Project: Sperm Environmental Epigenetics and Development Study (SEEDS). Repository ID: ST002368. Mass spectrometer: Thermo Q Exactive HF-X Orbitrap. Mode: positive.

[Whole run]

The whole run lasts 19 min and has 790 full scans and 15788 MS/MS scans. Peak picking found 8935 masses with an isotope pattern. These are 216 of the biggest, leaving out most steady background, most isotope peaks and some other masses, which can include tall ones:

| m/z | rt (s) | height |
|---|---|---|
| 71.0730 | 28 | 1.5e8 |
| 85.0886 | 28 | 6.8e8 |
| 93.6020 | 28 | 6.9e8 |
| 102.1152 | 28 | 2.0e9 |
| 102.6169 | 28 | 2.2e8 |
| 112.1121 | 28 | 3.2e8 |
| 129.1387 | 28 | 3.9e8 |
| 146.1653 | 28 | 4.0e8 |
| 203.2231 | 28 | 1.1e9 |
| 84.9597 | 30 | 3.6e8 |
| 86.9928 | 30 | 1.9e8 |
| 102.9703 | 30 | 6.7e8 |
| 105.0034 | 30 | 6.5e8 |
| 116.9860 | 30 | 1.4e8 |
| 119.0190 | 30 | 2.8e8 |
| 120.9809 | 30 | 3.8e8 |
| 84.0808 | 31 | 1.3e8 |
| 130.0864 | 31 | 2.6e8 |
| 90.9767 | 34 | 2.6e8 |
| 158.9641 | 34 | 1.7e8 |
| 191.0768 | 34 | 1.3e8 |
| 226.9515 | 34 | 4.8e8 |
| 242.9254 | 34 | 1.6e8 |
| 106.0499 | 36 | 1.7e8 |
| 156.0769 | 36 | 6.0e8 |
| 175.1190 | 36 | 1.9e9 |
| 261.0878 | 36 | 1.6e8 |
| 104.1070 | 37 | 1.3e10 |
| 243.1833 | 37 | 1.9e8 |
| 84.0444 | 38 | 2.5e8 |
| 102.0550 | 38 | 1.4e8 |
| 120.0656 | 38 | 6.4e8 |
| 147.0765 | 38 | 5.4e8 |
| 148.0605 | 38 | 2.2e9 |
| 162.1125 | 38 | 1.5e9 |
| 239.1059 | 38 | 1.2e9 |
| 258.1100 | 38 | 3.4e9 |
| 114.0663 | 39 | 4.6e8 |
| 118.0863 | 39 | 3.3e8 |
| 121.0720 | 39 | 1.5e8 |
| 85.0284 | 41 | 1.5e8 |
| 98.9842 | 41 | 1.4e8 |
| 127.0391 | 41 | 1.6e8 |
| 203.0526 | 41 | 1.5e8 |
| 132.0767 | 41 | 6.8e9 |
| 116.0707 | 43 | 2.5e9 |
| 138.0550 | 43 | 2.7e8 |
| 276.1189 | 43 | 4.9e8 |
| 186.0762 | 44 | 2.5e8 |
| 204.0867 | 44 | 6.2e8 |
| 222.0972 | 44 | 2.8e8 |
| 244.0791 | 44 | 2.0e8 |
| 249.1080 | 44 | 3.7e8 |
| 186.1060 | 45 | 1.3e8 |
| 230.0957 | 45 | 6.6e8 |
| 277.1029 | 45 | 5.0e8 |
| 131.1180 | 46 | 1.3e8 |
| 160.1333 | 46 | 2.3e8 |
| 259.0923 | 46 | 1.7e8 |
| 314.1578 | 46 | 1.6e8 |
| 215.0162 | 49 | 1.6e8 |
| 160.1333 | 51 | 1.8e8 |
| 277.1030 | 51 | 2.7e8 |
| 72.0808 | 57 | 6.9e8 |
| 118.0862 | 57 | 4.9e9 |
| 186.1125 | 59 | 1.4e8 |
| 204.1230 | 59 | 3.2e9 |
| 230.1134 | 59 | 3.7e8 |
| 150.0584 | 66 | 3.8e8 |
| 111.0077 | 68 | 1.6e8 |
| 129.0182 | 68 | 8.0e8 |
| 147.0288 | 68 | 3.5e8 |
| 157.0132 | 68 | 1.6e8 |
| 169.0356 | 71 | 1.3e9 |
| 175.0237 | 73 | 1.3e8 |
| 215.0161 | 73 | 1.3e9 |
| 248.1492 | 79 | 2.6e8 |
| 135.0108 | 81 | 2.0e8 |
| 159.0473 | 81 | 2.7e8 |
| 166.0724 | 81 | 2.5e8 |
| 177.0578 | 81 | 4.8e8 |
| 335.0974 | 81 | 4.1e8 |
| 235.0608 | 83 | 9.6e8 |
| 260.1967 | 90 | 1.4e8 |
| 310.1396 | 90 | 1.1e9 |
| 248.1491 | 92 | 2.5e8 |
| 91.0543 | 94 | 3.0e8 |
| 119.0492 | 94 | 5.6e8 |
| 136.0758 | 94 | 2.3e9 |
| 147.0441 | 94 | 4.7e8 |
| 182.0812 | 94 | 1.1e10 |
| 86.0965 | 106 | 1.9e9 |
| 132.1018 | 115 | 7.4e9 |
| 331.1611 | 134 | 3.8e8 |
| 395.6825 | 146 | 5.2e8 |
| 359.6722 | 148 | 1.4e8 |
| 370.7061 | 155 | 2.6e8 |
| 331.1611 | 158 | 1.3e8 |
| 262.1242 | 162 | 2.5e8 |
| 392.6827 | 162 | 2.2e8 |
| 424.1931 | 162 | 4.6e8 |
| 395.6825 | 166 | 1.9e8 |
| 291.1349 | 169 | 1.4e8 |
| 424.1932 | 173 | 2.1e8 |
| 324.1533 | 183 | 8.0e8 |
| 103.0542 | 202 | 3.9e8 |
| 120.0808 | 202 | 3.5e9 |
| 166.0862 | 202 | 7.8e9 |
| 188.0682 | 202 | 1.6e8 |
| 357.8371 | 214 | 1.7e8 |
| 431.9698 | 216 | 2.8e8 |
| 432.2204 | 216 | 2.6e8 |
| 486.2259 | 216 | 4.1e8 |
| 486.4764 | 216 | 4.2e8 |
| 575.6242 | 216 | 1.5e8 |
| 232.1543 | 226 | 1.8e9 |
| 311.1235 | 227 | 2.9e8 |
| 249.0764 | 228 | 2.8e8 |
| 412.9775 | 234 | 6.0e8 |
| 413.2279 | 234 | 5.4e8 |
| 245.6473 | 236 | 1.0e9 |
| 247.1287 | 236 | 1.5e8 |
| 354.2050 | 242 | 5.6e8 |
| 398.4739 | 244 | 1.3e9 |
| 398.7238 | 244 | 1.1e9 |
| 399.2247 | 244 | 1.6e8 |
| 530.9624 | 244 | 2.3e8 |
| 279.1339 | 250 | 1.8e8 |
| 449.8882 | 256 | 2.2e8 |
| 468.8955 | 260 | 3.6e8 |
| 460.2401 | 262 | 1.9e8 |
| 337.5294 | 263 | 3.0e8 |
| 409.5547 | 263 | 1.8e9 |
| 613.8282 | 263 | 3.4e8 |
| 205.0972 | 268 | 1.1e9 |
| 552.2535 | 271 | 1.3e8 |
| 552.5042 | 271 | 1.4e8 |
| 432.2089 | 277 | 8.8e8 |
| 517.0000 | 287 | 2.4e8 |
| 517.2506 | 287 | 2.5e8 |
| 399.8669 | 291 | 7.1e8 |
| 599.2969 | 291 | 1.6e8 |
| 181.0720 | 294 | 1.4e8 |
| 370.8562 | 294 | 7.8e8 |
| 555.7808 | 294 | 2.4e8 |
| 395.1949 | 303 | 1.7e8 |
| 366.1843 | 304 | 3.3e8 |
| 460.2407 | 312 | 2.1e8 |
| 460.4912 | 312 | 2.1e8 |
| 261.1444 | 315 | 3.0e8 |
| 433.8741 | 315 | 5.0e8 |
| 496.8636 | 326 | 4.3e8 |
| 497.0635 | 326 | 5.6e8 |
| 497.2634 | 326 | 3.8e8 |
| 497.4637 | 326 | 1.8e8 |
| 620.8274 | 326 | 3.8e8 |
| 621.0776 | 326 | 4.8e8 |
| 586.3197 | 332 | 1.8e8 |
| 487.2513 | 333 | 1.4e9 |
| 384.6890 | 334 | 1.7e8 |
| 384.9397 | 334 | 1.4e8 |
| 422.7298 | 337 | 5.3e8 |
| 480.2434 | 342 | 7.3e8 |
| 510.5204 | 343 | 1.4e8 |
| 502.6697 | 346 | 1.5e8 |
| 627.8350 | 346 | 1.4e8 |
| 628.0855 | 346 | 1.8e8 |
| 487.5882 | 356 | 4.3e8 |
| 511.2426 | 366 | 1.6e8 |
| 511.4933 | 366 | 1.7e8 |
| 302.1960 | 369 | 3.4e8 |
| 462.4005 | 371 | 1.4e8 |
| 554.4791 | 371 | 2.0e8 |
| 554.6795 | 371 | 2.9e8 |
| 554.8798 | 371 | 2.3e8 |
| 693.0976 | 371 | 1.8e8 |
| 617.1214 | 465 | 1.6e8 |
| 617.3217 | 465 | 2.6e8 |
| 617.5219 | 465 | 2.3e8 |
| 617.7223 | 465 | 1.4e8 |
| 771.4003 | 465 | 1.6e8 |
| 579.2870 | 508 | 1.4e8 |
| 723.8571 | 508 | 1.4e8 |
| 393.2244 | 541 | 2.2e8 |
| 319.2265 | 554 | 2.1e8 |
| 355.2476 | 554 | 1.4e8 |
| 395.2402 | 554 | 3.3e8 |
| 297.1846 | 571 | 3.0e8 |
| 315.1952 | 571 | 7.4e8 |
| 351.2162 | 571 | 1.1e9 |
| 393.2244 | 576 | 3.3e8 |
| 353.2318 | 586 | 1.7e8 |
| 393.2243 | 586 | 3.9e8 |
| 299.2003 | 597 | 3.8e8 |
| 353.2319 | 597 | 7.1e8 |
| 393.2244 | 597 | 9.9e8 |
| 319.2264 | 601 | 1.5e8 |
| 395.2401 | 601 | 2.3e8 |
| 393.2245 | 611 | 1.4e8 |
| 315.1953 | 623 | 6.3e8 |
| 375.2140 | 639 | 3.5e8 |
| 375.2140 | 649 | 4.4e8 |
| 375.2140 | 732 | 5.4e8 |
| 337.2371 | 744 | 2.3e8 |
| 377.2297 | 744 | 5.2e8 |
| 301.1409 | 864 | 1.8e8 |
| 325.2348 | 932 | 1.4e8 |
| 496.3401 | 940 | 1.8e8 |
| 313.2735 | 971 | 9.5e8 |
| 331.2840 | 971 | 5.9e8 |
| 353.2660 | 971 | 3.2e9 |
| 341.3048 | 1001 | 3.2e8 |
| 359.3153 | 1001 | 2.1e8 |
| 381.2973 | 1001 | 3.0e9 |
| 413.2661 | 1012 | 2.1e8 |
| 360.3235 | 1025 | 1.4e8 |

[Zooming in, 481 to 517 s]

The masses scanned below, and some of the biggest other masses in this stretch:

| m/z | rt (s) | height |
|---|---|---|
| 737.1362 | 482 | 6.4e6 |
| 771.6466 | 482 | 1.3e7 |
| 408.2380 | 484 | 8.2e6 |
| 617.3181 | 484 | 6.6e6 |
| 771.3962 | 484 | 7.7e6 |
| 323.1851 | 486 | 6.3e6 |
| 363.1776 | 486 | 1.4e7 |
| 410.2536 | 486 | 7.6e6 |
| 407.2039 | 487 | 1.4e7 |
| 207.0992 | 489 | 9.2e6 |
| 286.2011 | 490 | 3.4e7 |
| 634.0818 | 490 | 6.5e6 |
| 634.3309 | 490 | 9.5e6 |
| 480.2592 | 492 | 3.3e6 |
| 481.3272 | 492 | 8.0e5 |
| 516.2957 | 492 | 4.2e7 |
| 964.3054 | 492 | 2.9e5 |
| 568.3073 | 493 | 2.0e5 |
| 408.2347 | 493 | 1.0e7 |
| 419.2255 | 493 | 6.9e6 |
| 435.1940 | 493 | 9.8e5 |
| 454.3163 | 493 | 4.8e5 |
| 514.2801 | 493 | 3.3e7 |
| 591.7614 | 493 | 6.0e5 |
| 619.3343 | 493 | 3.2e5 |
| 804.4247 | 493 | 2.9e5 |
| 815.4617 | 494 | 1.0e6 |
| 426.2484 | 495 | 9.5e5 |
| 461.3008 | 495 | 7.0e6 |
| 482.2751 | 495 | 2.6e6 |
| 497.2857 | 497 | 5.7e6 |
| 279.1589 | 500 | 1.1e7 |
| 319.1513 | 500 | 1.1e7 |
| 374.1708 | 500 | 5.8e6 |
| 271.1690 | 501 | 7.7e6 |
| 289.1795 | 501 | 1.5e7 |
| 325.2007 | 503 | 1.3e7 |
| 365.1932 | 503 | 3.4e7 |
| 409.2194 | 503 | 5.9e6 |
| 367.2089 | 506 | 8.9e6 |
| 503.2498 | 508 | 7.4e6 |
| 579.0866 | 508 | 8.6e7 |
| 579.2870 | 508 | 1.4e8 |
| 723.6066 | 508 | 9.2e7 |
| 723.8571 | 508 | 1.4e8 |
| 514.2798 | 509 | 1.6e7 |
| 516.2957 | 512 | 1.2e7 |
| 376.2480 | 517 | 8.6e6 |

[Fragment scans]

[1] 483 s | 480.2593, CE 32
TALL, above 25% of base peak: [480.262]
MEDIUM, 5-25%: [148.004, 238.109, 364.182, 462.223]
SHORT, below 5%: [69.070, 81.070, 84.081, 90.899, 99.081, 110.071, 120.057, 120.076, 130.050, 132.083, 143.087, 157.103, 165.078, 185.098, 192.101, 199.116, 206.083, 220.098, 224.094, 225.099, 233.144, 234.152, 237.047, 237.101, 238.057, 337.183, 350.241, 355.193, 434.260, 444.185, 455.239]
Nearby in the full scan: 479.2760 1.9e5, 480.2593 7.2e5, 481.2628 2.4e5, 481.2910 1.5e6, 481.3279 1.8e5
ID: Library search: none. Formula: undetermined. Low-mass fragments fit 130.050 C5H8NO3+, 110.071 C5H8N3+, 99.081 C6H11O+, 84.081 C5H10N+, 81.070 C6H9+, 69.070 C5H9+.

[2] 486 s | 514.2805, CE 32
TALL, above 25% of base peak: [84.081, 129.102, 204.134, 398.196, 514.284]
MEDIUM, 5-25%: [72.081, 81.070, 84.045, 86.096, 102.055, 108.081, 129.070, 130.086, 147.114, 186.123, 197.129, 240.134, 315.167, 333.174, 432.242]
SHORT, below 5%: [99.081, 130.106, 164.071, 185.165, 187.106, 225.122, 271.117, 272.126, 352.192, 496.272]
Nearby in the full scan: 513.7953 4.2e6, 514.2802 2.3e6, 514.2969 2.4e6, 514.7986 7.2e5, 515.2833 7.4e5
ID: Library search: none. Formula: undetermined. Low-mass fragments fit 147.114 C6H15N2O2+, 130.086 C6H12NO2+, 129.102 C6H13N2O+, 129.070 C10H9+, 108.081 C7H10N+, 102.055 C4H8NO2+, 99.081 C6H11O+, 86.096 C5H12N+, 84.081 C5H10N+, 84.045 C4H6NO+, 81.070 C6H9+, 72.081 C4H10N+. The spectrum may be mixed.

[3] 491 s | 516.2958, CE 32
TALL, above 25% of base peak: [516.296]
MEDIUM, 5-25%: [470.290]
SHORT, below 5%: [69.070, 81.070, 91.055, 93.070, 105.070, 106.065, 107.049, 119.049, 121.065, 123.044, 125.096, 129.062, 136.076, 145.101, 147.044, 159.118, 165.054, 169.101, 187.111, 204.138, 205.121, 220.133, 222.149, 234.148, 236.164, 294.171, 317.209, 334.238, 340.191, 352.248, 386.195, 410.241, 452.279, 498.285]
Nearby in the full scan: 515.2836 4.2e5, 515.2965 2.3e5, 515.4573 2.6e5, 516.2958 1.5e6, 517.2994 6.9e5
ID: Likely formula C29H41NO7 ([M+H]+, ion C29H42NO7+).
Peak assignments: 516.296 C29H42NO7+ precursor | 498.285 C29H40NO6+ loss of H2O | 470.290 C28H40NO5+ loss of CH2O2 | 452.279 C28H38NO4+ loss of CH2O2 + H2O | 352.248 C20H34NO4+ | 340.191 C21H26NO3+ | 334.238 C20H32NO3+ | 294.171 C16H24NO4+ | 236.164 C14H22NO2+ | 234.148 C14H20NO2+ | 222.149 C13H20NO2+ | 220.133 C13H18NO2+ | 204.138 C13H18NO+ | 187.111 C13H15O+ | 169.101 C13H13+ | 159.118 C12H15+ | 147.044 C9H7O2+ | 145.101 C11H13+ | 136.076 C8H10NO+ | 125.096 C8H13O+ | 123.044 C7H7O2+ | 121.065 C8H9O+ | 119.049 C8H7O+ | 107.049 C7H7O+ | 106.065 C7H8N+ | 105.070 C8H9+ | 93.070 C7H9+ | 91.055 C7H7+ | 81.070 C6H9+ | 69.070 C5H9+

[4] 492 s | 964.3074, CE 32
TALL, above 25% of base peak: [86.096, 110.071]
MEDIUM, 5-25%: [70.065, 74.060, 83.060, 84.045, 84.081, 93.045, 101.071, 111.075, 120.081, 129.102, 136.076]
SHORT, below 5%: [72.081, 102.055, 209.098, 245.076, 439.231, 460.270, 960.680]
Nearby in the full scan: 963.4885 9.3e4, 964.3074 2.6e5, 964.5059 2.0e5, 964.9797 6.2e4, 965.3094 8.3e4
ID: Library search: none. Formula: undetermined. Low-mass fragments fit 136.076 C8H10NO+, 129.102 C6H13N2O+, 120.081 C8H10N+, 110.071 C5H8N3+, 101.071 C4H9N2O+, 93.045 C5H5N2+, 86.096 C5H12N+, 84.081 C5H10N+, 84.045 C4H6NO+, 83.060 C4H7N2+, 74.060 C3H8NO+, 70.065 C4H8N+. The spectrum may be mixed.

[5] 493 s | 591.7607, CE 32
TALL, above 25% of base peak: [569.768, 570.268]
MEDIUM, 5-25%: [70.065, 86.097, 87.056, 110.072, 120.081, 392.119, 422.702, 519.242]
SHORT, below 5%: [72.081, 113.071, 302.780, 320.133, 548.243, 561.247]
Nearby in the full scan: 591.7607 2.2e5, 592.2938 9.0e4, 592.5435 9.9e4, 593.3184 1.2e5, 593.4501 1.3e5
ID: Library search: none. Formula: undetermined. Low-mass fragments fit 120.081 C8H10N+, 86.097 C5H12N+, 70.065 C4H8N+.

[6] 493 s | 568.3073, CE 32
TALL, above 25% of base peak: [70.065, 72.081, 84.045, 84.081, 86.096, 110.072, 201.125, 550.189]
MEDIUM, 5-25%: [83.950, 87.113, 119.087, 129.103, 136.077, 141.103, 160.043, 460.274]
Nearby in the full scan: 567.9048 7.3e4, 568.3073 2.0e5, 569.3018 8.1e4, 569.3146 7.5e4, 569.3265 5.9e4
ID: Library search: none. Formula: undetermined. Low-mass fragments fit 129.103 C6H13N2O+, 110.072 C5H8N3+, 86.096 C5H12N+, 84.081 C5H10N+, 84.045 C4H6NO+, 72.081 C4H10N+, 70.065 C4H8N+.

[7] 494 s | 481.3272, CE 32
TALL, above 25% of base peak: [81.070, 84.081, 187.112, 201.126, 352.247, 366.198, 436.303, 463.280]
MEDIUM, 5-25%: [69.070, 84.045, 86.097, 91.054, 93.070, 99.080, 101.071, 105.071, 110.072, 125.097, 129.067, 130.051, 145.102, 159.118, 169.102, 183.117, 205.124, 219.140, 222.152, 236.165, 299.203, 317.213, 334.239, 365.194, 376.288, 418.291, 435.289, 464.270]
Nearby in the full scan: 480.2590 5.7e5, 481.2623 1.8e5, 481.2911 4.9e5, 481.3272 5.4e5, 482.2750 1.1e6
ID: Ion formula probably C26H45N2O6+. This ion alone may not settle the call. The spectrum may be mixed.

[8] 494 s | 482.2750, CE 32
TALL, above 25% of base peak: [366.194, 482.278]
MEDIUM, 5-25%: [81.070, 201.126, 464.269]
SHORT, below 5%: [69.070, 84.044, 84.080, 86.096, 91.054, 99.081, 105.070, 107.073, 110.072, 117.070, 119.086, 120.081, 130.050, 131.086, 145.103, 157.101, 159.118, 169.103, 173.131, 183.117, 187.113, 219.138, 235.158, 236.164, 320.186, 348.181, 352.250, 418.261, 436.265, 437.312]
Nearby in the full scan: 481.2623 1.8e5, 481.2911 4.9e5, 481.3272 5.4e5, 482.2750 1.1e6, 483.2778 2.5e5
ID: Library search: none. Formula: undetermined. Low-mass fragments fit 157.101 C12H13+, 120.081 C8H10N+, 110.072 C5H8N3+, 105.070 C8H9+, 99.081 C6H11O+, 86.096 C5H12N+, 84.080 C5H10N+, 81.070 C6H9+.

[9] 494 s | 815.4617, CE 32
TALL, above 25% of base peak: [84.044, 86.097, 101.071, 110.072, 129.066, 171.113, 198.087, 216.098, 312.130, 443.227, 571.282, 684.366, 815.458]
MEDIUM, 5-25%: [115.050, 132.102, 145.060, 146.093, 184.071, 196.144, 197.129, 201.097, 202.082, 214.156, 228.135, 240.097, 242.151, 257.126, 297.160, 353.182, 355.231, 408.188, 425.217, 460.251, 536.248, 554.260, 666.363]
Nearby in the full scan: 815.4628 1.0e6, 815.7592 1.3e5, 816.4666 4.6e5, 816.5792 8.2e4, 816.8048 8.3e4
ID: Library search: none. Formula: undetermined. Low-mass fragments fit 171.113 C8H15N2O2+, 145.060 C5H9N2O3+, 132.102 C6H14NO2+, 129.066 C5H9N2O2+, 115.050 C4H7N2O2+, 110.072 C5H8N3+, 101.071 C4H9N2O+, 86.097 C5H12N+, 84.044 C4H6NO+.

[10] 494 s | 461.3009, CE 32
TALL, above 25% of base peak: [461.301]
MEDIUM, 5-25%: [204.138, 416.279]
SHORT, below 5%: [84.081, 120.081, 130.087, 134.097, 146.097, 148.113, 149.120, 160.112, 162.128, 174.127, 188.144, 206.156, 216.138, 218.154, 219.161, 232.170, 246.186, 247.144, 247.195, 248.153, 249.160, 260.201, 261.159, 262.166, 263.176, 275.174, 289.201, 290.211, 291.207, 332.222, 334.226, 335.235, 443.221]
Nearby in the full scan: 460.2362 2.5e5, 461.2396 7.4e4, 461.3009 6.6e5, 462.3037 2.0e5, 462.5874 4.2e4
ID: Ion formula probably C26H41N2O5+.
Peak assignments: 461.301 C26H41N2O5+ precursor | 416.279 C25H38NO4+ loss of CH3NO | 334.226 C19H30N2O3+• | 332.222 C20H30NO3+ | 291.207 C17H27N2O2+ | 290.211 C18H28NO2+ | 289.201 C15H29O5+ | 263.176 C15H23N2O2+ | 261.159 C15H21N2O2+ | 260.201 C17H26NO+ | 249.160 C14H21N2O2+ | 247.144 C14H19N2O2+ | 246.186 C16H24NO+ | 232.170 C15H22NO+ | 218.154 C14H20NO+ | 216.138 C14H18NO+ | 204.138 C13H18NO+ | 188.144 C13H18N+ | 174.127 C12H16N+ | 162.128 C11H16N+ | 160.112 C11H14N+ | 149.120 C10H15N+• | 148.113 C10H14N+ | 146.097 C10H12N+ | 134.097 C9H12N+ | 130.087 C6H12NO2+ | 120.081 C8H10N+ | 84.081 C5H10N+

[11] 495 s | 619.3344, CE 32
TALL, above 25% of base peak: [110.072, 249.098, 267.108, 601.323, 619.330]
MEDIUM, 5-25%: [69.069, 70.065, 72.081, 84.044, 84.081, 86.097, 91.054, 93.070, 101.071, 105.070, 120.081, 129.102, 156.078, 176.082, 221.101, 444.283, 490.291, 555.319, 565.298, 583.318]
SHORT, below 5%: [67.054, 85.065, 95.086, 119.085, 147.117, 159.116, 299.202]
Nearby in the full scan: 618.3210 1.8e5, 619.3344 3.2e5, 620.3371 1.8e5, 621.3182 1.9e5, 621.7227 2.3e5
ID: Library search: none. Formula candidates: C31H47N4O9+, score 0.26. Low-mass fragments fit 120.081 C8H10N+, 110.072 C5H8N3+, 105.070 C8H9+, 101.071 C4H9N2O+, 93.070 C7H9+, 91.054 C7H7+, 86.097 C5H12N+, 84.081 C5H10N+, 84.044 C4H6NO+, 72.081 C4H10N+, 70.065 C4H8N+.

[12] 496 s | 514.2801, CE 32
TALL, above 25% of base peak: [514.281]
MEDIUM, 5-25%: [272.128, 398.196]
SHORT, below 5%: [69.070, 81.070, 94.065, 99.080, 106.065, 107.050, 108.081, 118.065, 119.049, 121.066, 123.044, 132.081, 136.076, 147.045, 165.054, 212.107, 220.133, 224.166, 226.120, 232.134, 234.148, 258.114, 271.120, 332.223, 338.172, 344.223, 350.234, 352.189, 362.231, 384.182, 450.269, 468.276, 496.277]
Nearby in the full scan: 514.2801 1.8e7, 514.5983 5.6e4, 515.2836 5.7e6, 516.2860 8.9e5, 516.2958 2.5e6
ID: The ion is C29H40NO7+.
Peak assignments: 514.281 C29H40NO7+ precursor | 468.276 C28H38NO5+ loss of CH2O2 | 398.196 C23H28NO5+ | 384.182 C22H26NO5+ | 352.189 C19H28O6+• | 350.234 C20H32NO4+ | 344.223 C21H30NO3+ | 332.223 C20H30NO3+ | 272.128 C16H18NO3+ | 271.120 C16H17NO3+• | 234.148 C14H20NO2+ | 232.134 C14H18NO2+ | 226.120 C12H18O4+• | 220.133 C13H18NO2+ | 212.107 C14H14NO+ | 165.054 C9H9O3+ | 147.045 C9H7O2+ | 136.076 C8H10NO+ | 132.081 C9H10N+ | 123.044 C7H7O2+ | 121.066 C8H9O+ | 119.049 C8H7O+ | 118.065 C8H8N+ | 108.081 C7H10N+ | 107.050 C7H7O+ | 106.065 C7H8N+ | 99.080 C6H11O+ | 94.065 C6H8N+ | 81.070 C6H9+ | 69.070 C5H9+

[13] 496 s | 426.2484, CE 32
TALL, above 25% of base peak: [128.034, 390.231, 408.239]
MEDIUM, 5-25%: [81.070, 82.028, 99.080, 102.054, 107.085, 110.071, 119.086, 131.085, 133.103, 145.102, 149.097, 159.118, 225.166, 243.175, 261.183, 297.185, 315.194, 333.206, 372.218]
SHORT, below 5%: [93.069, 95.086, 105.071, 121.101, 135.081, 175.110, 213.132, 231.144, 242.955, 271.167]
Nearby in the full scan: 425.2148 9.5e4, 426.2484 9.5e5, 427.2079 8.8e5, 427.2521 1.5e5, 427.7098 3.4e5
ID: The ion is C22H36NO7+.
Peak assignments: 408.239 C22H34NO6+ loss of H2O | 372.218 C22H30NO4+ loss of 3 H2O | 333.206 C20H29O4+ loss of C2H7NO3 | 297.185 C20H25O2+ | 243.175 C17H23O+ | 149.097 C10H13O+ | 145.102 C11H13+ | 135.081 C9H11O+ | 131.085 C10H11+ | 128.034 C5H6NO3+ | 121.101 C9H13+ | 119.086 C9H11+ | 107.085 C8H11+ | 105.071 C8H9+ | 102.054 C4H8NO2+ | 99.080 C6H11O+ | 95.086 C7H11+ | 93.069 C7H9+ | 82.028 C4H4NO+ | 81.070 C6H9+

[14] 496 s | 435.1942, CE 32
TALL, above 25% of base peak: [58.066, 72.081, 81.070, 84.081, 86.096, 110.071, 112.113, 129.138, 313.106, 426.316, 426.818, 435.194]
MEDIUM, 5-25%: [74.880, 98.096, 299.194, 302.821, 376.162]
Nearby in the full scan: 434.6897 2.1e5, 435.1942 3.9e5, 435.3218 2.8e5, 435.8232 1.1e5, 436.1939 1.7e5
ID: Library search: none. Formula candidates: C22H31N2O5S+, score 0.12. Low-mass fragments fit 112.113 C7H14N+, 98.096 C6H12N+, 86.096 C5H12N+, 84.081 C5H10N+, 81.070 C6H9+, 72.081 C4H10N+, 58.066 C3H8N+. The spectrum may be mixed.

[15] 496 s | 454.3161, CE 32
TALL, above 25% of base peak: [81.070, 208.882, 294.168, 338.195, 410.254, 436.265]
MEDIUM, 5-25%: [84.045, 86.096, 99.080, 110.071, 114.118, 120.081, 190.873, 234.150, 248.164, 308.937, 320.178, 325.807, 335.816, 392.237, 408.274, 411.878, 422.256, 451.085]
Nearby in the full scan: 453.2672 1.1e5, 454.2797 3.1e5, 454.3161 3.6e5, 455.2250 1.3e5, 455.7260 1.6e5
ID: Likely formula C25H44NO6 ([M]+, ion C25H44NO6+). A better scan would help confirm this. The spectrum may be mixed.
Peak assignments: 410.254 C22H36NO6+ loss of C3H8 | 408.274 C23H38NO5+ loss of C2H6O | 338.195 C18H28NO5+ | 248.164 C15H22NO2+ | 120.081 C8H10N+ | 99.080 C6H11O+ | 86.096 C5H12N+ | 84.045 C4H6NO+ | 81.070 C6H9+

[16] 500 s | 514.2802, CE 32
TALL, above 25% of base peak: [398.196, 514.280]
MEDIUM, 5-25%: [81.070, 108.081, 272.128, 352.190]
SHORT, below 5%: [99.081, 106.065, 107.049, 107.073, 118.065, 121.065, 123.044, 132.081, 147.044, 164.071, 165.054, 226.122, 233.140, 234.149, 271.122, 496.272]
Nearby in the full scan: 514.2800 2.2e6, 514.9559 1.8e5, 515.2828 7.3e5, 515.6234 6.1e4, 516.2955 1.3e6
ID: Ion formula probably C29H40NO7+.
Peak assignments: 514.280 C29H40NO7+ precursor | 398.196 C23H28NO5+ | 352.190 C22H26NO3+ | 272.128 C16H18NO3+ | 234.149 C14H20NO2+ | 226.122 C15H16NO+ | 165.054 C9H9O3+ | 164.071 C9H10NO2+ | 147.044 C9H7O2+ | 132.081 C9H10N+ | 123.044 C7H7O2+ | 121.065 C8H9O+ | 118.065 C8H8N+ | 108.081 C7H10N+ | 107.049 C7H7O+ | 106.065 C7H8N+ | 99.081 C6H11O+ | 81.070 C6H9+

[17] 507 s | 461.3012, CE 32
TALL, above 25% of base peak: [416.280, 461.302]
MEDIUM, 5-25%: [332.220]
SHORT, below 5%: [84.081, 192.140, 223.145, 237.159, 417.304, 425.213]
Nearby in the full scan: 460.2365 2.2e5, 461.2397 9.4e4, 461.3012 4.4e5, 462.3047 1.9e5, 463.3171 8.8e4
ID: Ion formula probably C26H41N2O5+. A better scan would help confirm this.
Peak assignments: 461.302 C26H41N2O5+ precursor | 416.280 C25H38NO4+ loss of CH3NO | 237.159 C13H21N2O2+ | 223.145 C12H19N2O2+ | 84.081 C5H10N+

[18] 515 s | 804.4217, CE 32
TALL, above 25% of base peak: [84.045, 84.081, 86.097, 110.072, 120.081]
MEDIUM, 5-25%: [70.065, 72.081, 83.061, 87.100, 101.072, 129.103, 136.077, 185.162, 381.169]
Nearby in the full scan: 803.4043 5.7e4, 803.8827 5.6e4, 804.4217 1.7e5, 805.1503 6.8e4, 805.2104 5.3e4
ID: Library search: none. Formula: undetermined. Low-mass fragments fit 120.081 C8H10N+, 110.072 C5H8N3+, 86.097 C5H12N+, 84.081 C5H10N+, 84.045 C4H6NO+, 83.061 C4H7N2+, 72.081 C4H10N+, 70.065 C4H8N+. The spectrum may be mixed.

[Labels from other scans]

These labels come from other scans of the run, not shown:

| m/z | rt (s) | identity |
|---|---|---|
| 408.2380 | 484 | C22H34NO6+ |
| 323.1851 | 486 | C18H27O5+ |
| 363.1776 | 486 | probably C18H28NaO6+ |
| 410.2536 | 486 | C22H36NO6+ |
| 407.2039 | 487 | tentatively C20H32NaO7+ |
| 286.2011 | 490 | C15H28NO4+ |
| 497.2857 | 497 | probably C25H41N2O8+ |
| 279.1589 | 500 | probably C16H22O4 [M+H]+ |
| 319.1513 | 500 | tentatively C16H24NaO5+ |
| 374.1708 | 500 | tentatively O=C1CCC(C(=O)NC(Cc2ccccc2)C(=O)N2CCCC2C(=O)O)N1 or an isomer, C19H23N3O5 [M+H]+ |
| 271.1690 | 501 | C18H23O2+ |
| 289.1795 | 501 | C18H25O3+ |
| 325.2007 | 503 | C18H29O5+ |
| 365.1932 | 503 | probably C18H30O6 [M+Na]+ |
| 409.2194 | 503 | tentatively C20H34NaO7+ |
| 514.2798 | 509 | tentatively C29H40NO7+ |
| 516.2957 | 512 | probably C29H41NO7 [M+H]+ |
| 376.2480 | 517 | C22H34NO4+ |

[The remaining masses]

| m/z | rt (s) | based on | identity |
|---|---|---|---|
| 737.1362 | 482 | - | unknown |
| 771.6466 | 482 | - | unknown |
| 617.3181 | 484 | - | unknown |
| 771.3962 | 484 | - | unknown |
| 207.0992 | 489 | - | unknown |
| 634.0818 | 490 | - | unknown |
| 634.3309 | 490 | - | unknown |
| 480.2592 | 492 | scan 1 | unknown |
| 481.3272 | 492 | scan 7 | tentatively C26H45N2O6+ (the spectrum may be mixed) |
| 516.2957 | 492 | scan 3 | probably C29H41NO7 [M+H]+ |
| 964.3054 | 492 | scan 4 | unknown |
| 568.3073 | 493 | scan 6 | unknown |
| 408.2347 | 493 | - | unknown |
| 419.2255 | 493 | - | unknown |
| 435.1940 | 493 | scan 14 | unknown |
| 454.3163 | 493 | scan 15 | probably C25H44NO6 [M]+ (the spectrum may be mixed) |
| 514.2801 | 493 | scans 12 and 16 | C29H40NO7+ |
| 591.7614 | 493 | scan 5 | unknown |
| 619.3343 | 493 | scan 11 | unknown |
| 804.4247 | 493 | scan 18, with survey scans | probably an isotope peak of 803.9227 |
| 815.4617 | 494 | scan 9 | unknown |
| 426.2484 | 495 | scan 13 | C22H36NO7+ |
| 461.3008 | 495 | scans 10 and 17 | tentatively C26H41N2O5+ |
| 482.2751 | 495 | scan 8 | unknown |
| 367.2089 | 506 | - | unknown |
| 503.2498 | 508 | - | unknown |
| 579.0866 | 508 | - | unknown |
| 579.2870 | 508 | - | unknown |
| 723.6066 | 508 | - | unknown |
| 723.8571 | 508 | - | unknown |